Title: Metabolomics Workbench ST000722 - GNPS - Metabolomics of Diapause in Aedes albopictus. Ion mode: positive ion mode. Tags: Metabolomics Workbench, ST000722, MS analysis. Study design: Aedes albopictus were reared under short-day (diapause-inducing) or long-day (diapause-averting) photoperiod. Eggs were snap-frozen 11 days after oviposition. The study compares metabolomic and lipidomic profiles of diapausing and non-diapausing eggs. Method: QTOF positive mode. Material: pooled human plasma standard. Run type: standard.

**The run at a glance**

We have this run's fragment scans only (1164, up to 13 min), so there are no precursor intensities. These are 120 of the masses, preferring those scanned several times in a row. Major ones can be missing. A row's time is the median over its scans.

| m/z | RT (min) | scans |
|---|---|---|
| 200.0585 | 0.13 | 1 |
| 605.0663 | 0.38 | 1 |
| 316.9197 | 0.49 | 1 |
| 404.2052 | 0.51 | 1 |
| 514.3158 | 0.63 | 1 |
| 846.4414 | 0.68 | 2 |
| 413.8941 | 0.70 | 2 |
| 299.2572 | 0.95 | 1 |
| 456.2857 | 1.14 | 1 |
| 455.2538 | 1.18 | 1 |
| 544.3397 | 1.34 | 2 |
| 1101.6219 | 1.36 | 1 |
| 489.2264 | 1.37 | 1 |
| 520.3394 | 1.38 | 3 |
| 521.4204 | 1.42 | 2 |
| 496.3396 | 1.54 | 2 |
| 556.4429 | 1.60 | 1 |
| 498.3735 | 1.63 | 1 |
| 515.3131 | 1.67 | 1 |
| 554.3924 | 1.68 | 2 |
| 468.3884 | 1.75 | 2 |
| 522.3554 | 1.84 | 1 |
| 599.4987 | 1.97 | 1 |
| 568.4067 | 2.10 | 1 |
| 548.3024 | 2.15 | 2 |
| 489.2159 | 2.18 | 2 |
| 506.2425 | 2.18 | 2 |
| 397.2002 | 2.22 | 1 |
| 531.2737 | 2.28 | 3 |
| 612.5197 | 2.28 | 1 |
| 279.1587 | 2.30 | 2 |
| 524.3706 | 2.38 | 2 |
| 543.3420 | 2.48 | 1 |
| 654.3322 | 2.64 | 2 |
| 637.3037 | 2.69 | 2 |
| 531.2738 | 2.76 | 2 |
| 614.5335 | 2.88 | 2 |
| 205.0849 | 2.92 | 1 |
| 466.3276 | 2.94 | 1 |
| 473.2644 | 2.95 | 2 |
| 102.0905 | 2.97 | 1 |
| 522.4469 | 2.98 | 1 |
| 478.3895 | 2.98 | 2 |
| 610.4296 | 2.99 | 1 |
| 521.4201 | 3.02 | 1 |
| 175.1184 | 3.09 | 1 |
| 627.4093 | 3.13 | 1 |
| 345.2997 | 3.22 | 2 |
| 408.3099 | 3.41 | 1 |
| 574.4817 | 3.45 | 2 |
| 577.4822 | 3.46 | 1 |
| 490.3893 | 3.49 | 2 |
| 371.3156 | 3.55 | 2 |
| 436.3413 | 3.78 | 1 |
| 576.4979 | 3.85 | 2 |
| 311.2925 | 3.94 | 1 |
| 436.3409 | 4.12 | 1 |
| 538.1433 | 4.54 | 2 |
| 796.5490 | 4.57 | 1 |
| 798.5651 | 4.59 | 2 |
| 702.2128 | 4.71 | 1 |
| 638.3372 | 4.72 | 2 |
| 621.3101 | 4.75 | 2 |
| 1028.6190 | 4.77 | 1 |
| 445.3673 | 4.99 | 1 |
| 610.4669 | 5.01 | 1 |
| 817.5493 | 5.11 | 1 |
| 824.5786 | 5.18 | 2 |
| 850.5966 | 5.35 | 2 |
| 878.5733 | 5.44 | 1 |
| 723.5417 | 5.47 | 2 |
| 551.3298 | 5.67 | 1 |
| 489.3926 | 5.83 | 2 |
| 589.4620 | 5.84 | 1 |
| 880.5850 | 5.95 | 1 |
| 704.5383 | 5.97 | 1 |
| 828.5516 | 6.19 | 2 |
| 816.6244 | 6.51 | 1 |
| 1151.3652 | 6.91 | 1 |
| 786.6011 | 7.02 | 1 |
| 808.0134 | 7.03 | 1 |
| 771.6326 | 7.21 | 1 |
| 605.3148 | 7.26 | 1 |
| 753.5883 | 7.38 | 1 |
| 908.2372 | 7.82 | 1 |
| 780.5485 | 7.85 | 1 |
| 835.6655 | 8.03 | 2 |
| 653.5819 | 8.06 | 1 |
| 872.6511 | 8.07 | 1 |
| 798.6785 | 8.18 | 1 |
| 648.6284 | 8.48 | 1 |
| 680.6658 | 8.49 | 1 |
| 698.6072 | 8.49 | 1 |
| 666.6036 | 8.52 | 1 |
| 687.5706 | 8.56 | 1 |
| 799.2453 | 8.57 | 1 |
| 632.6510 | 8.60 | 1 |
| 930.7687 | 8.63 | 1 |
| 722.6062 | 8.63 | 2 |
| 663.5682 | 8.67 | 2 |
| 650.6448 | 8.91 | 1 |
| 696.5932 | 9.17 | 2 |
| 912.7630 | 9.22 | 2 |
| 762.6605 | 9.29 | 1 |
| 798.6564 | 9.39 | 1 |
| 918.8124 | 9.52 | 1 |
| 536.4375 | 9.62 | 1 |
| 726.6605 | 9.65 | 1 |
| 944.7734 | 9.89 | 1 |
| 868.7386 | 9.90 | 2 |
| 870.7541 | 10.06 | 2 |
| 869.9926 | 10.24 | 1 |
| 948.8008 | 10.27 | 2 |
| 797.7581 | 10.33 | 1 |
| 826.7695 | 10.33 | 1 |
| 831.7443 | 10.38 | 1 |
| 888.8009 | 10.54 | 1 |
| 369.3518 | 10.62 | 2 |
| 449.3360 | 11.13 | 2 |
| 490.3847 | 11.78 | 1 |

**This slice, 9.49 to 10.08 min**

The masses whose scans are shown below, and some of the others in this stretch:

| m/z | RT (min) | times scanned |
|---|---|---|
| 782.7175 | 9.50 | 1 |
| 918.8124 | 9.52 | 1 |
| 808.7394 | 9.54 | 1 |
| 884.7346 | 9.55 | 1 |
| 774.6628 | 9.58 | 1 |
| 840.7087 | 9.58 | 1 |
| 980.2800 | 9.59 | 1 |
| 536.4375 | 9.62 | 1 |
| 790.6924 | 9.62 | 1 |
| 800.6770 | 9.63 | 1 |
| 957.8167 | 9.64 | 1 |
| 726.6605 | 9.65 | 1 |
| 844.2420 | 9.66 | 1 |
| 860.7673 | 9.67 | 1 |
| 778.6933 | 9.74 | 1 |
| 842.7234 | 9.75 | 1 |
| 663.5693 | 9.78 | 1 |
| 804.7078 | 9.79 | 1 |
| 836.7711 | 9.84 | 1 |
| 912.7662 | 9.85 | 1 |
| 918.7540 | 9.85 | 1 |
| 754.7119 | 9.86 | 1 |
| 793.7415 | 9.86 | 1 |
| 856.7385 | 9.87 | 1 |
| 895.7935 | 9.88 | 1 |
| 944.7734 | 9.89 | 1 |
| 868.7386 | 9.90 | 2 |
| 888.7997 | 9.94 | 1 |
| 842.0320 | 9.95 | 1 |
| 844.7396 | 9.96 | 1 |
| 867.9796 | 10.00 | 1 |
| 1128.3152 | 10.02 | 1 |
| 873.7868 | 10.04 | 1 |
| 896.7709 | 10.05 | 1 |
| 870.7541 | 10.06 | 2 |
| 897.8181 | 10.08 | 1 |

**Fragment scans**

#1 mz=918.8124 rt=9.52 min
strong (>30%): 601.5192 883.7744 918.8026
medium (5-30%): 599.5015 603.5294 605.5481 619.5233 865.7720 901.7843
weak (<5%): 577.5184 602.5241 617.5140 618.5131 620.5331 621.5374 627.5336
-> [M+NH4]+ of C57H104O7. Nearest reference: TG 54:3;O; the fit is partial. Class: triacylglycerol.
Fragment ions: m/z 601.5192 C39H69O4+; m/z 883.7744 C57H103O6+ (H2O + NH3 lost); m/z 918.8026 precursor

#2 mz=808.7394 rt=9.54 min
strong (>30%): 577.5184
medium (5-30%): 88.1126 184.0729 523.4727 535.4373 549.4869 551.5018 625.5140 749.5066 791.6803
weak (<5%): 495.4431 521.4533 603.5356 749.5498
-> The ion is C50H98NO6+. Class: Glycerolipids.
Fragment ions: m/z 521.4533 C33H61O4+; m/z 523.4727 C33H63O4+; m/z 549.4869 C35H65O4+; m/z 551.5018 C35H67O4+; m/z 577.5184 C37H69O4+

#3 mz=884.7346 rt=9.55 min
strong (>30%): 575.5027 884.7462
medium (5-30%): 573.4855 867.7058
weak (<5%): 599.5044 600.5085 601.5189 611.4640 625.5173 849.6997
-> Ion formula probably C55H98NO7+.
Fragment ions: m/z 573.4855 C37H65O4+; m/z 575.5027 C37H67O4+; m/z 599.5044 C39H67O4+; m/z 601.5189 C39H69O4+; m/z 611.4640 C39H63O5+; m/z 625.5173 C41H69O4+; m/z 867.7058 C55H95O7+ (NH3 lost)

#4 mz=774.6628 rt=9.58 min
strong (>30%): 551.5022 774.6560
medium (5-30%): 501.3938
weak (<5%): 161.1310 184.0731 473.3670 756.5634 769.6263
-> Ion C48H88NO6+, likely [M+NH4]+ of C48H84O6; structure open. Class: Glycerolipids.
Fragment ions: m/z 501.3938 C32H53O4+; m/z 551.5022 C35H67O4+; m/z 774.6560 precursor

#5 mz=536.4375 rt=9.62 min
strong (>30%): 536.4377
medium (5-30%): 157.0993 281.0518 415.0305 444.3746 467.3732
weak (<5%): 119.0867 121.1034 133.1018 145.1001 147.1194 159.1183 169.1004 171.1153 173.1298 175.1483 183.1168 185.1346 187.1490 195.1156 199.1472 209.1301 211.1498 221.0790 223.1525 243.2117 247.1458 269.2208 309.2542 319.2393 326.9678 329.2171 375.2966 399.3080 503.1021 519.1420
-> By mass alone: 169.1004 C13H13+, 145.1001 C11H13+, 133.1018 C10H13+.

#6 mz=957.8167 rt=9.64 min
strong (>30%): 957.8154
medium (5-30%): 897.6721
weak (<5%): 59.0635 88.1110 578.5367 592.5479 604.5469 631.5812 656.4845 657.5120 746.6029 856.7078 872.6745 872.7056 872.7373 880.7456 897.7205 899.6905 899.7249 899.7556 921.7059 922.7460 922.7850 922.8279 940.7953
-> Ion formula probably C59H109N2O7+. This ion alone may not settle the call.

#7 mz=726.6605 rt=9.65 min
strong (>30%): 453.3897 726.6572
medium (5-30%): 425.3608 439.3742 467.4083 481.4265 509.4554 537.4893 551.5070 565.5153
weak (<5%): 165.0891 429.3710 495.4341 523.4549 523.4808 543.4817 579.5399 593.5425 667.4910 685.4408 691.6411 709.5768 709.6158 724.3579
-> Lipid: TG 41:0 (C44H84O6, [M+NH4]+). Sum composition; the individual chains are not resolved.
Fragment ions: m/z 425.3608 C26H49O4+; m/z 467.4083 C29H55O4+; m/z 481.4265 C30H57O4+; m/z 509.4554 C32H61O4+; m/z 537.4893 C34H65O4+; m/z 565.5153 C36H69O4+; m/z 726.6572 precursor

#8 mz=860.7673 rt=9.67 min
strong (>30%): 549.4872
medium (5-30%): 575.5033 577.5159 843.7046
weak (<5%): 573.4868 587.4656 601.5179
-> Ion C54H102NO6+, likely [M+NH4]+ of C54H98O6; structure open. Class: Glycerolipids.
Fragment ions: m/z 549.4872 C35H65O4+; m/z 575.5033 C37H67O4+; m/z 577.5159 C37H69O4+; m/z 601.5179 C39H69O4+

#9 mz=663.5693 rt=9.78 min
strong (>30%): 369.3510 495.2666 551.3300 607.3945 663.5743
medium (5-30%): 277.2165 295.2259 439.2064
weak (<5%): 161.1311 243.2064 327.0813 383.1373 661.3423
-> Ion C45H75O3+, likely [M+H]+ of C45H74O3; structure open.

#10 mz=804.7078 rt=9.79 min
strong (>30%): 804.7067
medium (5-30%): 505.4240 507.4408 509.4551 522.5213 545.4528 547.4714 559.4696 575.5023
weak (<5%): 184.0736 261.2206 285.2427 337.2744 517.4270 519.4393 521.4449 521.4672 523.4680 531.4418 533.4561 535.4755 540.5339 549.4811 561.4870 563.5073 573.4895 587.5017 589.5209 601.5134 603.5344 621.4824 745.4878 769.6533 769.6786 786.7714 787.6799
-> The ion is C50H94NO6+. Class: Glycerolipids.
Fragment ions: m/z 261.2206 C18H29O+; m/z 285.2427 C17H33O3+; m/z 337.2744 C21H37O3+; m/z 505.4240 C32H57O4+; m/z 507.4408 C32H59O4+; m/z 509.4551 C32H61O4+; m/z 517.4270 C33H57O4+; m/z 519.4393 C33H59O4+; m/z 522.5213 C34H68NO2+; m/z 523.4680 C33H63O4+; m/z 531.4418 C34H59O4+; m/z 533.4561 C34H61O4+; m/z 540.5339 C34H70NO3+; m/z 545.4528 C35H61O4+; m/z 547.4714 C35H63O4+; m/z 559.4696 C36H63O4+; m/z 561.4870 C36H65O4+; m/z 573.4895 C37H65O4+; m/z 575.5023 C37H67O4+; m/z 587.5017 C38H67O4+; m/z 589.5209 C38H69O4+; m/z 603.5344 C39H71O4+; m/z 787.6799 C50H91O6+ (NH3 lost); m/z 804.7067 precursor

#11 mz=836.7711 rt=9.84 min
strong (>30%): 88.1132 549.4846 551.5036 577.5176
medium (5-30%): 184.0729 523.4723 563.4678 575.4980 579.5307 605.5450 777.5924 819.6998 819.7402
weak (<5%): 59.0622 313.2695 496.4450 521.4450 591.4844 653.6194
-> The ion is C52H102NO6+. Class: Glycerolipids.
Fragment ions: m/z 523.4723 C33H63O4+; m/z 549.4846 C35H65O4+; m/z 551.5036 C35H67O4+; m/z 577.5176 C37H69O4+; m/z 579.5307 C37H71O4+; m/z 819.7402 C52H99O6+ (NH3 lost)

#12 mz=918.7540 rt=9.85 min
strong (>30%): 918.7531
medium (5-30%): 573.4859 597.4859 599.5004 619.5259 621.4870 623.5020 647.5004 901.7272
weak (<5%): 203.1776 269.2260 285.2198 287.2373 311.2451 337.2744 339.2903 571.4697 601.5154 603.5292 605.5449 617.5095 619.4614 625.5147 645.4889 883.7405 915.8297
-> triacylglycerol; TG 56:9; C59H96O6; [M+NH4]+. Sum composition; the individual chains are not resolved.
Fragment ions: m/z 337.2744 C21H37O3+; m/z 339.2903 C21H39O3+; m/z 571.4697 C37H63O4+; m/z 573.4859 C37H65O4+; m/z 597.4859 C39H65O4+; m/z 599.5004 C39H67O4+; m/z 601.5154 C39H69O4+; m/z 617.5095 C39H69O5+; m/z 619.5259 C39H71O5+; m/z 621.4870 C41H65O4+; m/z 623.5020 C41H67O4+; m/z 625.5147 C41H69O4+; m/z 645.4889 C43H65O4+; m/z 647.5004 C43H67O4+; m/z 901.7272 C59H97O6+ (NH3 lost); m/z 918.7531 precursor

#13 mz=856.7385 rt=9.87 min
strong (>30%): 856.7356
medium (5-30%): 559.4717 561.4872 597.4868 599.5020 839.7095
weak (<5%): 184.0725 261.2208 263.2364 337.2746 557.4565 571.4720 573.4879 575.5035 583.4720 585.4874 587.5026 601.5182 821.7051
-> Lipid: TG 51:5 (C54H94O6, [M+NH4]+).
Fragment ions: m/z 261.2208 C18H29O+; m/z 337.2746 C21H37O3+; m/z 557.4565 C36H61O4+; m/z 559.4717 C36H63O4+; m/z 561.4872 C36H65O4+; m/z 571.4720 C37H63O4+; m/z 573.4879 C37H65O4+; m/z 575.5035 C37H67O4+; m/z 583.4720 C38H63O4+; m/z 585.4874 C38H65O4+; m/z 587.5026 C38H67O4+; m/z 597.4868 C39H65O4+; m/z 599.5020 C39H67O4+; m/z 821.7051 C54H93O5+ (H2O + NH3 lost); m/z 839.7095 C54H95O6+ (NH3 lost); m/z 856.7356 precursor

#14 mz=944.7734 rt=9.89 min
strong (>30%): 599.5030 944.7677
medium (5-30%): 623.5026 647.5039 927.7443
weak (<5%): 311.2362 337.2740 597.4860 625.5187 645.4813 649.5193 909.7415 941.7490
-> Level 3: TG 58:10 | C61H98O6 | [M+NH4]+.
Fragment ions: m/z 311.2362 C22H31O+; m/z 337.2740 C21H37O3+; m/z 597.4860 C39H65O4+; m/z 599.5030 C39H67O4+; m/z 623.5026 C41H67O4+; m/z 625.5187 C41H69O4+; m/z 647.5039 C43H67O4+; m/z 649.5193 C43H69O4+; m/z 927.7443 C61H99O6+ (NH3 lost); m/z 944.7677 precursor

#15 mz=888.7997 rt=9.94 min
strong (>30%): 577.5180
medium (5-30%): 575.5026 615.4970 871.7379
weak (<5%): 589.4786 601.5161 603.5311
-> Ion C56H106NO6+, likely [M+NH4]+ of C56H102O6; structure open.
Fragment ions: m/z 575.5026 C37H67O4+; m/z 577.5180 C37H69O4+

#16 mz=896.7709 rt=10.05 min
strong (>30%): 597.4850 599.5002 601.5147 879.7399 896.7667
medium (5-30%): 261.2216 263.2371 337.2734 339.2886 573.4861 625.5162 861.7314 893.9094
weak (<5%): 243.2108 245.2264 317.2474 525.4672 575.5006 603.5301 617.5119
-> Level 3: TG 54:6 | C57H98O6 | [M+NH4]+. Only the total of carbons and double bonds is known.
Fragment ions: m/z 261.2216 C18H29O+; m/z 263.2371 C18H31O+; m/z 317.2474 C21H33O2+; m/z 337.2734 C21H37O3+; m/z 339.2886 C21H39O3+; m/z 573.4861 C37H65O4+; m/z 597.4850 C39H65O4+; m/z 599.5002 C39H67O4+; m/z 601.5147 C39H69O4+; m/z 603.5301 C39H71O4+; m/z 625.5162 C41H69O4+; m/z 861.7314 C57H97O5+ (H2O + NH3 lost); m/z 879.7399 C57H99O6+ (NH3 lost); m/z 896.7667 precursor

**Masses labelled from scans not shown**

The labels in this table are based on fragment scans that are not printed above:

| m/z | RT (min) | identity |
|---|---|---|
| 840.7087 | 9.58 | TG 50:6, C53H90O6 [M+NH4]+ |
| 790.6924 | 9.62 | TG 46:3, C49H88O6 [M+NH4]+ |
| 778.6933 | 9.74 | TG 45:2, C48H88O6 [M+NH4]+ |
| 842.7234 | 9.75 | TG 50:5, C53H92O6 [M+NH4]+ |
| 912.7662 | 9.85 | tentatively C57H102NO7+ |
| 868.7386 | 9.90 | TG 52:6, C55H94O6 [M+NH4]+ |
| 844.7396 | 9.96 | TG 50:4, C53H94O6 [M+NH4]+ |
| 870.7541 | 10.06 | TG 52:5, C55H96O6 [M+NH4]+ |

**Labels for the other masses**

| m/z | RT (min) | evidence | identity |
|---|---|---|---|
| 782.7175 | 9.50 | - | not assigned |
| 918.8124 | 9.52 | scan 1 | tentatively TG 54:3;O or an isomer, C57H104O7 [M+NH4]+ |
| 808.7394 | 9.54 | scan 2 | C50H98NO6+ |
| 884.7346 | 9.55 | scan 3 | tentatively C55H98NO7+ |
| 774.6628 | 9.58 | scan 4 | probably C48H84O6 [M+NH4]+ |
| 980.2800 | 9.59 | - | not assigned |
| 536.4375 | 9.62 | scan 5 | not assigned |
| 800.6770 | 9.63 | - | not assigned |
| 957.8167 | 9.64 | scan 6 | tentatively C59H109N2O7+ |
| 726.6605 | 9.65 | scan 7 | TG 41:0, C44H84O6 [M+NH4]+ |
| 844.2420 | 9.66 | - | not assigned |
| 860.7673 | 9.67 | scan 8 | probably C54H98O6 [M+NH4]+ |
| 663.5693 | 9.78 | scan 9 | probably C45H74O3 [M+H]+ |
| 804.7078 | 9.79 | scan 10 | C50H94NO6+ |
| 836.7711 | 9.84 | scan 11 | C52H102NO6+ |
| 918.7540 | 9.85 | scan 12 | TG 56:9, C59H96O6 [M+NH4]+ |
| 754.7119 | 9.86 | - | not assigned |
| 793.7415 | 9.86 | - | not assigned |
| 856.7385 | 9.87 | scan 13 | TG 51:5, C54H94O6 [M+NH4]+ |
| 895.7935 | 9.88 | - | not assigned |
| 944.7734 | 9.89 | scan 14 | TG 58:10, C61H98O6 [M+NH4]+ |
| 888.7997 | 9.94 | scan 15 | probably C56H102O6 [M+NH4]+ |
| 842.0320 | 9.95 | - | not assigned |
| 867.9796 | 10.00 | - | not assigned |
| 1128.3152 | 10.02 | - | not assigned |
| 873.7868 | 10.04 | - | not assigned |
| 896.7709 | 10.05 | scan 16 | TG 54:6, C57H98O6 [M+NH4]+ |
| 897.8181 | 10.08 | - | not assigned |